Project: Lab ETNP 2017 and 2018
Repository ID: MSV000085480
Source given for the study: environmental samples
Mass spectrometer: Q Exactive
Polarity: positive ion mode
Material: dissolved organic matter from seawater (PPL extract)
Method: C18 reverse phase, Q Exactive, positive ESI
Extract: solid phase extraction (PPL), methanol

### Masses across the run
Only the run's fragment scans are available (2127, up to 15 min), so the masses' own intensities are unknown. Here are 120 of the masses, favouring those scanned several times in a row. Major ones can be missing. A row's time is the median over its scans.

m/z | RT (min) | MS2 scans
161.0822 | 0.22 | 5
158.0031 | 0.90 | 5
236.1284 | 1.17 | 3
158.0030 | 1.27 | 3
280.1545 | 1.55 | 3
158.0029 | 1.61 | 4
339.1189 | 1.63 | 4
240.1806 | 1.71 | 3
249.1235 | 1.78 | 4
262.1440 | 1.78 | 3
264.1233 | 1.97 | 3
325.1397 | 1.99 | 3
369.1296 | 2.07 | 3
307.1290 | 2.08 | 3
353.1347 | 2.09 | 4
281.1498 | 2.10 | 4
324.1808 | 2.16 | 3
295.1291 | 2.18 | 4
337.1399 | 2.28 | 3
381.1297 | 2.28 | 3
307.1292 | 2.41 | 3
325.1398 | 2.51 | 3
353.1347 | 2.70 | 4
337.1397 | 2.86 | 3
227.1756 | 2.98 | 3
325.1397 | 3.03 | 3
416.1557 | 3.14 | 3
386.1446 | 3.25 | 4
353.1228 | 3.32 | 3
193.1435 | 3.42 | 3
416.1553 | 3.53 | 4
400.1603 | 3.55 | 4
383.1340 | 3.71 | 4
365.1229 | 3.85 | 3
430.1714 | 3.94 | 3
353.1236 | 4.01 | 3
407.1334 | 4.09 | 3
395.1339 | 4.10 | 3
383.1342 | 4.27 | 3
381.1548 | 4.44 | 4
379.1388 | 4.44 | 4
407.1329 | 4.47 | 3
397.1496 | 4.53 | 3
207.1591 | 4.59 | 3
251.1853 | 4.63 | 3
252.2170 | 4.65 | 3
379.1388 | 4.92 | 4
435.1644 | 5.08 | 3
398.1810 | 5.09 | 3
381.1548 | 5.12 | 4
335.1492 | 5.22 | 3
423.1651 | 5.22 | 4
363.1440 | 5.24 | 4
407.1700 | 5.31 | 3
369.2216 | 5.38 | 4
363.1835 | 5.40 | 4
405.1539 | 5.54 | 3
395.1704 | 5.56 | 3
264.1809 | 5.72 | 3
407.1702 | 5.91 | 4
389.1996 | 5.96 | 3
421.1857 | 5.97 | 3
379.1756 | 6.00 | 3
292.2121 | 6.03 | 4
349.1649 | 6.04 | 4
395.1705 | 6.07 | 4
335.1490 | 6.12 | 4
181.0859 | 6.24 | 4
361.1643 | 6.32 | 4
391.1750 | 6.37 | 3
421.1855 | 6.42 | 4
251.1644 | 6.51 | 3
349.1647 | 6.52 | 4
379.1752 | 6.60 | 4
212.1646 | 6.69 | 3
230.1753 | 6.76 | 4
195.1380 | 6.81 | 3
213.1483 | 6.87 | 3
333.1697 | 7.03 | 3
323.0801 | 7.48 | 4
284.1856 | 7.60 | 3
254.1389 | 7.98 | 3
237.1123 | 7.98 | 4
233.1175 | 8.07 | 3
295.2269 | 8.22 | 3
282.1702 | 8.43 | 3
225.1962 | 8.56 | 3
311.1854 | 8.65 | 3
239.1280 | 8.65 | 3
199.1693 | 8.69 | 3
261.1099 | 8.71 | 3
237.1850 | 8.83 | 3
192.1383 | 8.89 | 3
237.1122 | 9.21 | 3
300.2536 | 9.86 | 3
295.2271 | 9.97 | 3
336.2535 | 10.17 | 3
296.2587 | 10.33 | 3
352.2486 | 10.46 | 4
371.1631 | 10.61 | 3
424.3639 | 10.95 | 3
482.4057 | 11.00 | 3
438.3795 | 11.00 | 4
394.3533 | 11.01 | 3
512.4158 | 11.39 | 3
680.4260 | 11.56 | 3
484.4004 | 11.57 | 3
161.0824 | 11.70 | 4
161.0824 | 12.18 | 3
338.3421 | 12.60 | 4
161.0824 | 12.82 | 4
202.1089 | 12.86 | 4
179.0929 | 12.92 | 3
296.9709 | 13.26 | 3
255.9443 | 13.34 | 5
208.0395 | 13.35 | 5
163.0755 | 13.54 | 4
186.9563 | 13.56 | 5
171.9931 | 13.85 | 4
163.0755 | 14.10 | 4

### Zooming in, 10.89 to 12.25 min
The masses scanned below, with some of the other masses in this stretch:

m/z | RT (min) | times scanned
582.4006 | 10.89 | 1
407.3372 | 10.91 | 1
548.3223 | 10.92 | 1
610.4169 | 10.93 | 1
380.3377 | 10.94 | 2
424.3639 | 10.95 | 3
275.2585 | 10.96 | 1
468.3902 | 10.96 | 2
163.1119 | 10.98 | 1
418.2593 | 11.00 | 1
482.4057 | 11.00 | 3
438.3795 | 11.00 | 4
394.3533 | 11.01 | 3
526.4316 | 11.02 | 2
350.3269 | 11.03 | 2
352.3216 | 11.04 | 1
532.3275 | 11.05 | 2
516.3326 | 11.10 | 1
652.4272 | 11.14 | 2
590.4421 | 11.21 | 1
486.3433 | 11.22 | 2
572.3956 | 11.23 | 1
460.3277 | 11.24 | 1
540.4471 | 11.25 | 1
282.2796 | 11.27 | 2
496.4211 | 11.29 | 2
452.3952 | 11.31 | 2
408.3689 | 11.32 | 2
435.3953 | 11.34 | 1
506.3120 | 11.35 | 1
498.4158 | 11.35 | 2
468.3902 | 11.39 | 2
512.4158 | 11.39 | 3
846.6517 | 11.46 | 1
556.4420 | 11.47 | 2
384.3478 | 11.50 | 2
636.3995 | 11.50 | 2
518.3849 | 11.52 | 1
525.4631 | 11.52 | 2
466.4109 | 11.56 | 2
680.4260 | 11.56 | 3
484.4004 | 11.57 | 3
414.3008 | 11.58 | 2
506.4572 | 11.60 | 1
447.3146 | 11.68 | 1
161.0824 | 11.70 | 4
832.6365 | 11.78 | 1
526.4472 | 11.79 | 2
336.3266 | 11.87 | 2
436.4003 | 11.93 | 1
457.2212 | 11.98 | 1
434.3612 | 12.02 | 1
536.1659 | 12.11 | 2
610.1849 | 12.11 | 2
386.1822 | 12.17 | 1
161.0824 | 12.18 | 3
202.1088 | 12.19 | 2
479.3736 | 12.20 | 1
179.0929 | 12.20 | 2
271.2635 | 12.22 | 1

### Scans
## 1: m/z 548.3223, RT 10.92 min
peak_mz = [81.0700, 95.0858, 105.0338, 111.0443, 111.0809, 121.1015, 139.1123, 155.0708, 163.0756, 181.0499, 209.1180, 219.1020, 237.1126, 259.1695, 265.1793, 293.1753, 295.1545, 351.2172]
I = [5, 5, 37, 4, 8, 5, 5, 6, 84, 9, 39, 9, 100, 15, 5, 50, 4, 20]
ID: C30H46NO8+; most likely C30H42O8 as [M+NH4]+. No structure assigned. Confidence 0.84.
Annotated peaks:
- 81.0700 C6H9+
- 95.0858 C7H11+
- 105.0338 C7H5O+
- 111.0443 C6H7O2+
- 111.0809 C7H11O+
- 121.1015 C9H13+
- 139.1123 C9H15O+
- 155.0708 C8H11O3+
- 163.0756 C10H11O2+
- 181.0499 C9H9O4+
- 209.1180 C12H17O3+
- 219.1020 C13H15O3+
- 237.1126 C13H17O4+
- 259.1695 C17H23O2+
- 265.1793 C16H25O3+
- 293.1753 C17H25O4+
- 295.1545 C16H23O5+
- 351.2172 C20H31O5+

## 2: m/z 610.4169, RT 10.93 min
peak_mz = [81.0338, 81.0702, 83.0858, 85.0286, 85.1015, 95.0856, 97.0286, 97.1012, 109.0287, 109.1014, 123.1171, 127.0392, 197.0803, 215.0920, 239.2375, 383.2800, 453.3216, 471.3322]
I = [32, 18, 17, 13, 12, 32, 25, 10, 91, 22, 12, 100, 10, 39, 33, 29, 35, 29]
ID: Low-mass fragments fit 127.0392 C6H7O3+, 123.1171 C9H15+, 109.1014 C8H13+, 109.0287 C6H5O2+, 97.1012 C7H13+, 97.0286 C5H5O2+, 95.0856 C7H11+, 85.1015 C6H13+, 85.0286 C4H5O2+, 83.0858 C6H11+, 81.0702 C6H9+, 81.0338 C5H5O+.

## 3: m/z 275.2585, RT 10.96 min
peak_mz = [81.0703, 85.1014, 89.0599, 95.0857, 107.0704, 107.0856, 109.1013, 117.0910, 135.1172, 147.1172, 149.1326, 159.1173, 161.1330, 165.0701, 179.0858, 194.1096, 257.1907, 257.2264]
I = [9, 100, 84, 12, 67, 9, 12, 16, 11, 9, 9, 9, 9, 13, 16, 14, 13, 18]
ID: C16H35O3+; most likely C16H34O3 as [M+H]+. No structure assigned. Confidence 0.95.
Annotated peaks:
- 81.0703 C6H9+
- 85.1014 C6H13+
- 95.0857 C7H11+
- 107.0704 C4H11O3+
- 107.0856 C8H11+
- 109.1013 C8H13+
- 117.0910 C6H13O2+
- 135.1172 C10H15+
- 149.1326 C11H17+

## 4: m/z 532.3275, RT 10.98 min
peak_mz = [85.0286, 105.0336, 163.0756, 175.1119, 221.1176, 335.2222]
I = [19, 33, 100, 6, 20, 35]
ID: Ion formula C30H46NO7+; adduct and structure open. Confidence 0.98.
Annotated peaks:
- 85.0286 C4H5O2+
- 105.0336 C7H5O+
- 163.0756 C10H11O2+
- 175.1119 C12H15O+
- 221.1176 C13H17O3+
- 335.2222 C20H31O4+

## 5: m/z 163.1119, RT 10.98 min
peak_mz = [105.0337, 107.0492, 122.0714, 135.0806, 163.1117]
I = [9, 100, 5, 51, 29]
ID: Ion formula C11H15O+; adduct and structure open. May be an in-source fragment. Confidence 1.00.
Annotated peaks:
- 105.0337 C7H5O+ (C4H10 lost)
- 107.0492 C7H7O+ (C4H8 lost)
- 135.0806 C9H11O+ (C2H4 lost)
- 163.1117 precursor

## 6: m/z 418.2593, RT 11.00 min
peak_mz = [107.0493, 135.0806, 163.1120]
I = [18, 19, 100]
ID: Ion formula C24H36NO5+; adduct and structure open. Confidence 0.95.
Annotated peaks:
- 107.0493 C7H7O+
- 135.0806 C9H11O+
- 163.1120 C11H15O+

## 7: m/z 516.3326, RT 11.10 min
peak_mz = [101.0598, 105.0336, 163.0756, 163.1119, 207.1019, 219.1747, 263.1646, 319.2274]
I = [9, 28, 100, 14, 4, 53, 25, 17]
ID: Best ion formula, uncertain: C30H46NO6+. Confidence 0.56.
Annotated peaks:
- 101.0598 C5H9O2+
- 105.0336 C7H5O+
- 163.0756 C10H11O2+
- 163.1119 C11H15O+
- 207.1019 C12H15O3+
- 219.1747 C15H23O+
- 263.1646 C16H23O3+
- 319.2274 C20H31O3+

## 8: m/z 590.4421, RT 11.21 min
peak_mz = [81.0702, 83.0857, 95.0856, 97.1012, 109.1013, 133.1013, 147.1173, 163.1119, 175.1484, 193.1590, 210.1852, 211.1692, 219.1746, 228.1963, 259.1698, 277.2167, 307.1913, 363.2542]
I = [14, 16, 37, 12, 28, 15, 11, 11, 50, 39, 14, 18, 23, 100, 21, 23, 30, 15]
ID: Best ion formula, uncertain: C35H60NO6+. Confidence 0.84.
Annotated peaks:
- 81.0702 C6H9+
- 83.0857 C6H11+
- 95.0856 C7H11+
- 97.1012 C7H13+
- 109.1013 C8H13+
- 133.1013 C10H13+
- 147.1173 C11H15+
- 163.1119 C11H15O+
- 175.1484 C13H19+
- 193.1590 C13H21O+
- 210.1852 C13H24NO+
- 211.1692 C13H23O2+
- 219.1746 C15H23O+
- 228.1963 C13H26NO2+
- 259.1698 C17H23O2+
- 277.2167 C18H29O2+
- 307.1913 C18H27O4+
- 363.2542 C22H35O4+

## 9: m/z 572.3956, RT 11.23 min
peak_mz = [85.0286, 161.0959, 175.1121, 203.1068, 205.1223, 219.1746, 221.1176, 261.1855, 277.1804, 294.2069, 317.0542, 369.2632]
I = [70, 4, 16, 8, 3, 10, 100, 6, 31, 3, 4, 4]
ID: Ion formula C34H54NO6+; adduct and structure open. Confidence 0.92.
Annotated peaks:
- 85.0286 C4H5O2+
- 175.1121 C12H15O+
- 203.1068 C13H15O2+
- 219.1746 C15H23O+
- 221.1176 C13H17O3+
- 261.1855 C17H25O2+
- 277.1804 C17H25O3+
Chance of each structure for C34H50O6 [M+NH4]+:
- 18% CC(C)(C)c1cc(CCC(=O)OOC(=O)CCc2cc(C(C)(C)C)c(O)c(C(C)(C)C)c2)cc(C(C)(C)C)c1O
- 82% something else

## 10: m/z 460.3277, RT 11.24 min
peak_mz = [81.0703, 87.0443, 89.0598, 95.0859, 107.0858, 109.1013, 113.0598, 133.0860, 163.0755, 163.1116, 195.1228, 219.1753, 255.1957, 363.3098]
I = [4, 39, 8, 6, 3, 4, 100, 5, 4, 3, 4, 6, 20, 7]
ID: Best ion formula, uncertain: C24H46NO7+. Confidence 0.63.
Annotated peaks:
- 87.0443 C4H7O2+
- 95.0859 C7H11+
- 113.0598 C6H9O2+
- 163.0755 C10H11O2+
- 195.1228 C8H19O5+
- 219.1753 C15H23O+
- 255.1957 C15H27O3+

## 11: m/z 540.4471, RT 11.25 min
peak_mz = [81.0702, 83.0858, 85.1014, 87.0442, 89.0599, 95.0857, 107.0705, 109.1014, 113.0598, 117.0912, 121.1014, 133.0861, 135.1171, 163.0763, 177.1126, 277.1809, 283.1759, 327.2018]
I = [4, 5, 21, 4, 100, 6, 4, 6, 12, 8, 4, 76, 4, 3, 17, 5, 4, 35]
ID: C28H62NO8+; most likely C28H58O8 as [M+NH4]+. No structure assigned. Confidence 0.94.
Annotated peaks:
- 83.0858 C6H11+
- 85.1014 C6H13+
- 95.0857 C7H11+
- 107.0705 C4H11O3+
- 109.1014 C8H13+
- 113.0598 C6H9O2+
- 117.0912 C6H13O2+
- 277.1809 C17H25O3+
- 283.1759 C12H27O7+
- 327.2018 C14H31O8+
Chance of each structure for C28H58O8 [M+NH4]+:
- 52% CCCCCCCCCCCCCCOCCOCCOCCOCCOCCOCCOCCO
- 48% something else

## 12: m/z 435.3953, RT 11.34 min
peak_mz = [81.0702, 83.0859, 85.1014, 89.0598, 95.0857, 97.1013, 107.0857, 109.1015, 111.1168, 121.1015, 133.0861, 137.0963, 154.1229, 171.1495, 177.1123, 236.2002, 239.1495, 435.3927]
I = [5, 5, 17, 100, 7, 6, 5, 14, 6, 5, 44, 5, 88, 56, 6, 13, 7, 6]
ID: C27H51N2O2+; most likely C27H50N2O2 as [M+H]+. No structure assigned. Confidence 0.75.
Annotated peaks:
- 81.0702 C6H9+
- 83.0859 C6H11+
- 85.1014 C6H13+
- 95.0857 C7H11+
- 97.1013 C7H13+
- 107.0857 C8H11+
- 109.1015 C8H13+
- 111.1168 C8H15+
- 121.1015 C9H13+
- 137.0963 C9H13O+
- 154.1229 C9H16NO+
- 171.1495 C9H19N2O+
- 435.3927 precursor

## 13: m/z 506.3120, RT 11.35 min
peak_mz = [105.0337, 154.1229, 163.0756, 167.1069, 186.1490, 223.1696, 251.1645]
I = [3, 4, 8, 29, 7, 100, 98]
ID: Best ion formula, uncertain: C28H44NO7+. Confidence 0.64.
Annotated peaks:
- 163.0756 C10H11O2+
- 167.1069 C10H15O2+
- 186.1490 C10H20NO2+
- 223.1696 C14H23O2+
- 251.1645 C15H23O3+

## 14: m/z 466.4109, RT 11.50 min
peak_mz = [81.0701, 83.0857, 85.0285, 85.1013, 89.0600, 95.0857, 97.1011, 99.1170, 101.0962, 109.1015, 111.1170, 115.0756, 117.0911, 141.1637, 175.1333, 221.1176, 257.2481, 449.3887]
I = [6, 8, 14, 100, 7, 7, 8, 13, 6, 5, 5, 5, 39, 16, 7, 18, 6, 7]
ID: C25H56NO6+; most likely C25H52O6 as [M+NH4]+. No structure assigned. Confidence 0.93.
Annotated peaks:
- 81.0701 C6H9+
- 83.0857 C6H11+
- 85.0285 C4H5O2+
- 85.1013 C6H13+
- 95.0857 C7H11+
- 97.1011 C7H13+
- 99.1170 C7H15+
- 101.0962 C6H13O+
- 109.1015 C8H13+
- 111.1170 C8H15+
- 115.0756 C6H11O2+
- 117.0911 C6H13O2+
- 141.1637 C10H21+
- 175.1333 C9H19O3+
Chance of each structure for C25H52O6 [M+NH4]+:
- 19% CCCCCCCCCCOCC(C)OCC(C)OCC(C)OCC(C)OCC(C)O (in silico)
- 4% CCCCCCCCCCOC(C)COC(C)COC(C)COC(C)COC(C)CO
- 77% something else

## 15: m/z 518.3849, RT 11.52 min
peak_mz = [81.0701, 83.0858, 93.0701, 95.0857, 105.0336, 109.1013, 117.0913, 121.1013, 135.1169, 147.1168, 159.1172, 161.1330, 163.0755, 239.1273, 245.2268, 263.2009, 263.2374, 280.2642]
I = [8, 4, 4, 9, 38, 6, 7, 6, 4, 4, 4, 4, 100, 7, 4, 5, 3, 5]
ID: Best ion formula, uncertain: C31H52NO5+. Confidence 0.84.
Annotated peaks:
- 81.0701 C6H9+
- 83.0858 C6H11+
- 93.0701 C7H9+
- 95.0857 C7H11+
- 105.0336 C7H5O+
- 109.1013 C8H13+
- 117.0913 C6H13O2+
- 121.1013 C9H13+
- 163.0755 C10H11O2+
- 239.1273 C13H19O4+
- 263.2009 C17H27O2+
- 280.2642 C18H34NO+

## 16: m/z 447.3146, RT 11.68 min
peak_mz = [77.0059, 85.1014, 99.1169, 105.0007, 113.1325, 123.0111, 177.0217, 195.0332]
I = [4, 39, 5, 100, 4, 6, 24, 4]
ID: C24H47O5S+; most likely C24H46O5S as [M+H]+. No structure assigned. Confidence 0.98.
Annotated peaks:
- 77.0059 C2H5OS+
- 85.1014 C6H13+
- 99.1169 C7H15+
- 105.0007 C3H5O2S+
- 113.1325 C8H17+
- 123.0111 C3H7O3S+
- 177.0217 C6H9O4S+
- 195.0332 C6H11O5S+

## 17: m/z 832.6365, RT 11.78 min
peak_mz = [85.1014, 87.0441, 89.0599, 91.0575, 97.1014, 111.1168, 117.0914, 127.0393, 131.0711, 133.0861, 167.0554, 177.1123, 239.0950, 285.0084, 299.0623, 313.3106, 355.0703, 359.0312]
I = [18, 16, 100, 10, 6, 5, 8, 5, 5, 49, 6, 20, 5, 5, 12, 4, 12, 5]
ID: C42H90NO14+; most likely C42H86O14 as [M+NH4]+. No structure assigned. Confidence 0.91.
Annotated peaks:
- 85.1014 C6H13+
- 87.0441 C4H7O2+
- 89.0599 C4H9O2+
- 97.1014 C7H13+
- 111.1168 C8H15+
- 117.0914 C6H13O2+
- 127.0393 C6H7O3+
- 131.0711 C6H11O3+
- 133.0861 C6H13O3+
- 167.0554 C5H11O6+
- 177.1123 C8H17O4+
- 299.0623 C9H15O11+
- 313.3106 C20H41O2+

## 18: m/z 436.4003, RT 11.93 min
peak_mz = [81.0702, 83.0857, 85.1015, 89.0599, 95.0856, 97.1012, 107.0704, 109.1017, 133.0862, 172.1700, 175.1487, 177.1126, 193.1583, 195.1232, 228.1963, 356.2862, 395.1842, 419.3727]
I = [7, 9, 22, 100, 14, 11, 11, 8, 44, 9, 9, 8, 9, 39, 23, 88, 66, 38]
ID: Ion formula C24H54NO5+; adduct and structure open. Confidence 1.00.
Annotated peaks:
- 81.0702 C6H9+
- 83.0857 C6H11+
- 85.1015 C6H13+
- 95.0856 C7H11+
- 97.1012 C7H13+
- 107.0704 C4H11O3+
- 109.1017 C8H13+
- 172.1700 C10H22NO+
- 175.1487 C13H19+
- 193.1583 C13H21O+
- 195.1232 C8H19O5+
- 228.1963 C13H26NO2+
- 419.3727 C24H51O5+ (NH3 lost)

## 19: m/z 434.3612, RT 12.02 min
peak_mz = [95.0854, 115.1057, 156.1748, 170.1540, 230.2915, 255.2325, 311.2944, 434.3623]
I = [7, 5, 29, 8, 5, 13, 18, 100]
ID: Low-mass fragments fit 170.1540 C10H20NO+, 156.1748 C10H22N+, 95.0854 C7H11+.

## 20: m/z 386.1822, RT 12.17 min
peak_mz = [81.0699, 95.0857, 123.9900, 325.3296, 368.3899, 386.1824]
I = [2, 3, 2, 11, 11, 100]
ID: Low-mass fragments fit 95.0857 C7H11+, 81.0699 C6H9+.

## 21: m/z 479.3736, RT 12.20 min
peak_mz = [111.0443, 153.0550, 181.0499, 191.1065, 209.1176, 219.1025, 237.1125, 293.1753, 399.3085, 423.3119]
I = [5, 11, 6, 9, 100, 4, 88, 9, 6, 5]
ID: Best ion formula, uncertain: C29H51O5+. Confidence 0.89.
Annotated peaks:
- 111.0443 C6H7O2+
- 153.0550 C8H9O3+
- 181.0499 C9H9O4+
- 191.1065 C12H15O2+
- 209.1176 C12H17O3+
- 237.1125 C13H17O4+
- 293.1753 C17H25O4+
- 423.3119 C25H43O5+ (C4H8 lost)

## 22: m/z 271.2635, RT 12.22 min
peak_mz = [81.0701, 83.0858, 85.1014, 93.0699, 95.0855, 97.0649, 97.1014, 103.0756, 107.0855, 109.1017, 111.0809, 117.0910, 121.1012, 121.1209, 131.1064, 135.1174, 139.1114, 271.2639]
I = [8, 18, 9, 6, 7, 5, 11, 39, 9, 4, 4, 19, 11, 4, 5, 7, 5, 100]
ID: C17H35O2+; most likely C17H34O2 as [M+H]+. No structure assigned. Confidence 0.99.
Annotated peaks:
- 81.0701 C6H9+
- 83.0858 C6H11+
- 85.1014 C6H13+
- 93.0699 C7H9+
- 95.0855 C7H11+
- 97.0649 C6H9O+
- 97.1014 C7H13+
- 103.0756 C5H11O2+
- 107.0855 C8H11+
- 109.1017 C8H13+
- 111.0809 C7H11O+
- 117.0910 C6H13O2+
- 121.1012 C9H13+
- 131.1064 C7H15O2+
- 135.1174 C10H15+
- 139.1114 C9H15O+
- 271.2639 precursor

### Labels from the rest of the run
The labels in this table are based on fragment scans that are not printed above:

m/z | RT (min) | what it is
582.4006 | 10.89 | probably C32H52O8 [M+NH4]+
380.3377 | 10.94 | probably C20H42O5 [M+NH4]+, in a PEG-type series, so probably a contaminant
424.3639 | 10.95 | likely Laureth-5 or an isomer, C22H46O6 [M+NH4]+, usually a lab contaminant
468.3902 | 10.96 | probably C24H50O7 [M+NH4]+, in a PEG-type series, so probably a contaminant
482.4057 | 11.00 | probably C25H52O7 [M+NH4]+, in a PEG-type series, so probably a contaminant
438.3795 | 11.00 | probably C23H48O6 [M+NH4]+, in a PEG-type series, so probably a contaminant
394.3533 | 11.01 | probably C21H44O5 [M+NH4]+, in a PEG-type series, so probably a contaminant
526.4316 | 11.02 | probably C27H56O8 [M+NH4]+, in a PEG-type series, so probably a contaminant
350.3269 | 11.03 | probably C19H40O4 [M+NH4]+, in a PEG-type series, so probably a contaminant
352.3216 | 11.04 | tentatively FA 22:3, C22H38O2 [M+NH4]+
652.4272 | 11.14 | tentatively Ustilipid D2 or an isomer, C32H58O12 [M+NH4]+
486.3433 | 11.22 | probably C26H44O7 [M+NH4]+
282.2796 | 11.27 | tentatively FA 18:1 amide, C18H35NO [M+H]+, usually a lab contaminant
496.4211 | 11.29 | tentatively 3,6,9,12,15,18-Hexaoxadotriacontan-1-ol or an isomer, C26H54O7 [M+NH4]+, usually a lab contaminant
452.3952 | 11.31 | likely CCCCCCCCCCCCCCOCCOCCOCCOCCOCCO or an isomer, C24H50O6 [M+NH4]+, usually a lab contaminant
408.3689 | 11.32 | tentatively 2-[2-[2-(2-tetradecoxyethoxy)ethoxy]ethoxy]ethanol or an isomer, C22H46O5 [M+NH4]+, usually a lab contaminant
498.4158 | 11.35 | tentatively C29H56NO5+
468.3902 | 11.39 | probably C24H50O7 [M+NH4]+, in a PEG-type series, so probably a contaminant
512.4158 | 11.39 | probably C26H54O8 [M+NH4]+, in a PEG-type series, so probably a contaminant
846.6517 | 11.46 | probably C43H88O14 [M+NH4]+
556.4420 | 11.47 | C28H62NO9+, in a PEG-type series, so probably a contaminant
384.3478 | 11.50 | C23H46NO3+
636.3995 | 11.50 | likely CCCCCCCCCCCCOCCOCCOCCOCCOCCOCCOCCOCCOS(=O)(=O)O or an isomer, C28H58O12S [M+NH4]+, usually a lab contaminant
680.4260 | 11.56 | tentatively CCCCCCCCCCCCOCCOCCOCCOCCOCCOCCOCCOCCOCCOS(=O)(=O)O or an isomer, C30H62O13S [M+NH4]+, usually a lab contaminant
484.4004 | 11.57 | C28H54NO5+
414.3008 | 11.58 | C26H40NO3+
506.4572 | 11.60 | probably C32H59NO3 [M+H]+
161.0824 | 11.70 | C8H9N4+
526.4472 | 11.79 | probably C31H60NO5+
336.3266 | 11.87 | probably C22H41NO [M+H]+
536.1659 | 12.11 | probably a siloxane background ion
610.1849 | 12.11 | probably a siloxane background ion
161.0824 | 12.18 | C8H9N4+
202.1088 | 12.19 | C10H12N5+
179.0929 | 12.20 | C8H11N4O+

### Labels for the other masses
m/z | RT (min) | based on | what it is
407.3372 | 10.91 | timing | probably [M+H]+ of the molecule that gives 424.3639 (likely Laureth-5 or an isomer), usually a lab contaminant
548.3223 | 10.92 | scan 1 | probably C30H42O8 [M+NH4]+
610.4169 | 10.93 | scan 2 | not assigned
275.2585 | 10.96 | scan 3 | probably C16H34O3 [M+H]+
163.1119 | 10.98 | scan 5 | C11H15O+
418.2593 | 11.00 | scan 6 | C24H36NO5+
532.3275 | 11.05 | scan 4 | C30H46NO7+
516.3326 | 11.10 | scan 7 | tentatively C30H46NO6+
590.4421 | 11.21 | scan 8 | tentatively C35H60NO6+
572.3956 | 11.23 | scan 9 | C34H54NO6+
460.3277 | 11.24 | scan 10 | tentatively C24H46NO7+
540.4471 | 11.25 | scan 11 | probably C28H58O8 [M+NH4]+, in a PEG-type series, so probably a contaminant
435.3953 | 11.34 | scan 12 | probably C27H50N2O2 [M+H]+
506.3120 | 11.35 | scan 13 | tentatively C28H44NO7+
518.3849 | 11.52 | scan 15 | tentatively C31H52NO5+
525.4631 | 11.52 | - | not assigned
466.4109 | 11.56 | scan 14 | probably C25H52O6 [M+NH4]+
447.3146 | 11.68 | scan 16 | probably C24H46O5S [M+H]+
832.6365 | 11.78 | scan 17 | probably C42H86O14 [M+NH4]+, in a PEG-type series, so probably a contaminant
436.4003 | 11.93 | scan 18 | C24H54NO5+, in a PEG-type series, so probably a contaminant
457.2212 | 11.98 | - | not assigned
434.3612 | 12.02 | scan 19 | not assigned
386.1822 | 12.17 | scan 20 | not assigned
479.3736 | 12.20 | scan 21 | tentatively C29H51O5+
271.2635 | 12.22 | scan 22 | probably C17H34O2 [M+H]+

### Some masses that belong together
- At 10.95 min, 2 masses probably come from one molecule, likely Laureth-5 or an isomer (C22H46O6), usually a lab contaminant: 424.3639 [M+NH4]+ and 407.3372 [M+H]+.